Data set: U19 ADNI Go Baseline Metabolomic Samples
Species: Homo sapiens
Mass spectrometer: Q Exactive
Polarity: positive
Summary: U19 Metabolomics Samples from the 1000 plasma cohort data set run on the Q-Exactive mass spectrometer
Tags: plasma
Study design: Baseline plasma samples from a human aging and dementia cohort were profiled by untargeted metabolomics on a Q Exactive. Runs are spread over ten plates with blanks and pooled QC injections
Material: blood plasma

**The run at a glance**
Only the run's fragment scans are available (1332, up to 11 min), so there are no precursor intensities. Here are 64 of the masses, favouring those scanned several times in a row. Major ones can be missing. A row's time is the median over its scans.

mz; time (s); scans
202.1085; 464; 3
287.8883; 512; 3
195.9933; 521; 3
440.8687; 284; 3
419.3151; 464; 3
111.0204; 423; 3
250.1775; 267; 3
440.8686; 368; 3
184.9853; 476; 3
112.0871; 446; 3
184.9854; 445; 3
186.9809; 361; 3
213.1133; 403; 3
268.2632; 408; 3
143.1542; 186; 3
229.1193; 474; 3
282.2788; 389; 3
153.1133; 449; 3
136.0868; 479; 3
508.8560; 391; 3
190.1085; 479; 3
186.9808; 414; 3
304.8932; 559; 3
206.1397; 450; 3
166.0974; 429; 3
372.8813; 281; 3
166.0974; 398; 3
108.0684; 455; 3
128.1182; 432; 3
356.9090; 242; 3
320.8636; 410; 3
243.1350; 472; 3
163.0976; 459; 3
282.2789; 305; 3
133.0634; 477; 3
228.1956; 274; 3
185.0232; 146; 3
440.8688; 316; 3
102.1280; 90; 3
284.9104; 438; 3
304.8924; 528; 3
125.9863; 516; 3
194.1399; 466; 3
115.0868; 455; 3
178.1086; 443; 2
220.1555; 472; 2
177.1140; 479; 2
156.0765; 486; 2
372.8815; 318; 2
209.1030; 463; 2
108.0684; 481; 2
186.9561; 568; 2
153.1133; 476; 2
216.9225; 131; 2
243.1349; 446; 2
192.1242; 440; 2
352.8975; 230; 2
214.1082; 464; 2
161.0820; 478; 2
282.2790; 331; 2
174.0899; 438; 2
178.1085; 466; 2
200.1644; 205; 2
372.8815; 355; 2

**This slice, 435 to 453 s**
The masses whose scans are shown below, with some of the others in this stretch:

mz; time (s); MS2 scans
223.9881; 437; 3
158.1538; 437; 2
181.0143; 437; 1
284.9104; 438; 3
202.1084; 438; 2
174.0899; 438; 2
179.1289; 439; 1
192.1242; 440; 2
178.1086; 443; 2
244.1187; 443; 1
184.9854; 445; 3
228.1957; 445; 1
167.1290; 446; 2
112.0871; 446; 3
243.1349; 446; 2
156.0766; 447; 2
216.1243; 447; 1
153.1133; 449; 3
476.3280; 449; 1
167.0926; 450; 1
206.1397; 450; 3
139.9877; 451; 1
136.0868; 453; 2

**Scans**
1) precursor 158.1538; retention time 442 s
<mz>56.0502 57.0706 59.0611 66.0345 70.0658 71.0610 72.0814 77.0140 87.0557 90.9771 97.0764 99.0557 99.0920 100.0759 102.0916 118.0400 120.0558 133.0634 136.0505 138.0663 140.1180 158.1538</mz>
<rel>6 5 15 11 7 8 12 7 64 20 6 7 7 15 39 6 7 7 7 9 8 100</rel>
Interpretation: C9H20NO+; most likely C9H19NO as [M+H]+. No structure assigned.

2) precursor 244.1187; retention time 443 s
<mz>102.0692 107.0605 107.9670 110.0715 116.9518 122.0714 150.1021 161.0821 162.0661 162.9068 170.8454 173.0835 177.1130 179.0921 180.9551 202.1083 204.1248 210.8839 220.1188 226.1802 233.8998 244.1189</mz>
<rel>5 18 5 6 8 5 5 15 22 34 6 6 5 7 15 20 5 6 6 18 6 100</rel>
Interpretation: Mass differences fit C2H2O to 202.1083. By mass alone: 150.1021 C8H12N3+, 122.0714 C6H8N3+, 107.0605 C6H7N2+.

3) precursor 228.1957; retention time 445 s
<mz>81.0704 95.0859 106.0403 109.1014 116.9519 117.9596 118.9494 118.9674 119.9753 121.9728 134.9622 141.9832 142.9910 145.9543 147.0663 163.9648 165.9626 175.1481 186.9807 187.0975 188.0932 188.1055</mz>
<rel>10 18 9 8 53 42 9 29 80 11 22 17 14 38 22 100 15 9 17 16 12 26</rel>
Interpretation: Tentative composition C13H26NO2+. Some main peaks are unassigned, so the spectrum may be mixed.

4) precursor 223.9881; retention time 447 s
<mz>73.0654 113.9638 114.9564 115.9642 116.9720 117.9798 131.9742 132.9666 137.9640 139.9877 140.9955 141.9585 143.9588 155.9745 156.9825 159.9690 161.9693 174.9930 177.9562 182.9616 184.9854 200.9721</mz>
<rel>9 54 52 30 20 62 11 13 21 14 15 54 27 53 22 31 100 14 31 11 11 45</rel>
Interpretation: Likely inorganic or metal-containing ion.

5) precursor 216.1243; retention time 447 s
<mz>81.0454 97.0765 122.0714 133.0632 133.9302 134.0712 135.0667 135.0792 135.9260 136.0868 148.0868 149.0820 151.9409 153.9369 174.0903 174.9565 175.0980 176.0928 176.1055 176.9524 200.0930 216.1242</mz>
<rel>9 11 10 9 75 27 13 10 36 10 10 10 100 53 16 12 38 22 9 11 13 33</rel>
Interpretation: Tentative composition C11H14N5+. This spectrum alone may not be enough to confirm it. Some main peaks are unassigned, so the spectrum may be mixed.

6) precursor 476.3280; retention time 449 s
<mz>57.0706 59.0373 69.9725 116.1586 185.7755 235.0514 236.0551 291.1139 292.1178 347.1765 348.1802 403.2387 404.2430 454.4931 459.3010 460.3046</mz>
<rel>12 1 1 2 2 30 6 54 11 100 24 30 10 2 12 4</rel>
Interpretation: Tentatively bis(2,4-ditert-butylphenyl) hydrogen phosphite, CC(C)(C)c1ccc(OP(O)Oc2ccc(C(C)(C)C)cc2C(C)(C)C)c(C(C)(C)C)c1 (C28H43O3P, [M+NH4]+). Likely class: Benzene and substituted derivatives.
Assigned peaks:
57.0706: C4H9+
235.0514: C12H12O3P+
291.1139: C16H20O3P+ (loss of C12H27N)
347.1765: C20H28O3P+ (loss of C8H19N)
403.2387: C24H36O3P+ (loss of C4H11N)
459.3010: C28H44O3P+ (loss of NH3)
Candidates for C28H43O3P [M+NH4]+, with the chance of each:
bis(2,4-ditert-butylphenyl) hydrogen phosphite, CC(C)(C)c1ccc(OP(O)Oc2ccc(C(C)(C)C)cc2C(C)(C)C)c(C(C)(C)C)c1 0.59
something else 0.41

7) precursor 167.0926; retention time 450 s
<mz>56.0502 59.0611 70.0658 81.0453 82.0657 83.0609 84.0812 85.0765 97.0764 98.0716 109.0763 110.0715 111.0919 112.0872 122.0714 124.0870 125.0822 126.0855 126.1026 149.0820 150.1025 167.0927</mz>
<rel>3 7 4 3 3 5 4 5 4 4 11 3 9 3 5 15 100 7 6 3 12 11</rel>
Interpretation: C7H11N4O+; most likely C7H10N4O as [M+H]+. No structure assigned. Likely class: Organonitrogen compounds.
Assigned peaks:
59.0611: C2H7N2+ (loss of C5H4N2O)
83.0609: C4H7N2+ (loss of C3H4N2O)
84.0812: C5H10N+ (loss of C2HN3O)
85.0765: C4H9N2+ (loss of C3H2N2O)
97.0764: C5H9N2+ (loss of C2H2N2O)
109.0763: C6H9N2+ (loss of CH2N2O)
111.0919: C6H11N2+ (loss of CN2O)
122.0714: C6H8N3+ (loss of CH3NO)
124.0870: C6H10N3+ (loss of HNCO)
125.0822: C5H9N4+ (loss of C2H2O)
167.0927: precursor
Candidates for C7H10N4O [M+H]+, with the chance of each:
CC(=O)Nc1nc(C)nc(C)n1 (in silico) 0.09
CC(=O)Nc1nnc(C)c(C)n1 (in silico) 0.05
N-(4-amino-2-methylpyrimidin-5-yl)acetamide, CC(=O)Nc1cnc(C)nc1N 0.04
something else 0.82

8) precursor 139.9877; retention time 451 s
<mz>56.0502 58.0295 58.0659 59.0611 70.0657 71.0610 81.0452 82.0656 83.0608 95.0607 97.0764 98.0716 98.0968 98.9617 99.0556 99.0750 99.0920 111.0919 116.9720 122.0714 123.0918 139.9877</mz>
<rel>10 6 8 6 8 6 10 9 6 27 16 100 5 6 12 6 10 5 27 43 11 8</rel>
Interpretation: Likely inorganic or metal-containing ion. This scan alone may not settle the call.

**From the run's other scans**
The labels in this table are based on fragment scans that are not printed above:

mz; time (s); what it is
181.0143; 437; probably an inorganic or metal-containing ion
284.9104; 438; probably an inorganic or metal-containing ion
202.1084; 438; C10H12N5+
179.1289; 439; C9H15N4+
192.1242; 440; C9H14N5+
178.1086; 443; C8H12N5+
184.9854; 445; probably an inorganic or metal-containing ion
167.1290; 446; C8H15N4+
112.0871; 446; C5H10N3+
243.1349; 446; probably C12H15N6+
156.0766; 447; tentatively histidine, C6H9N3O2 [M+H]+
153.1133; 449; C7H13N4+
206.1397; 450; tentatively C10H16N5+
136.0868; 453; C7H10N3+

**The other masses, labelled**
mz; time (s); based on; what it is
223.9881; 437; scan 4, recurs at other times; probably an inorganic or metal-containing ion (perhaps background, or a peak's tail)
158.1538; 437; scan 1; probably C9H19NO [M+H]+
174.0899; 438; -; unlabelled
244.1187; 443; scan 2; unlabelled
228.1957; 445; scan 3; tentatively C13H26NO2+ (the spectrum may be mixed)
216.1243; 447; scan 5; tentatively C11H14N5+ (the spectrum may be mixed)
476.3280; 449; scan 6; tentatively bis(2,4-ditert-butylphenyl) hydrogen phosphite, C28H43O3P [M+NH4]+, usually a lab contaminant
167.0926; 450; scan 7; probably C7H10N4O [M+H]+
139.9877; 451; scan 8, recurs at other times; probably an inorganic or metal-containing ion (perhaps background, or a peak's tail)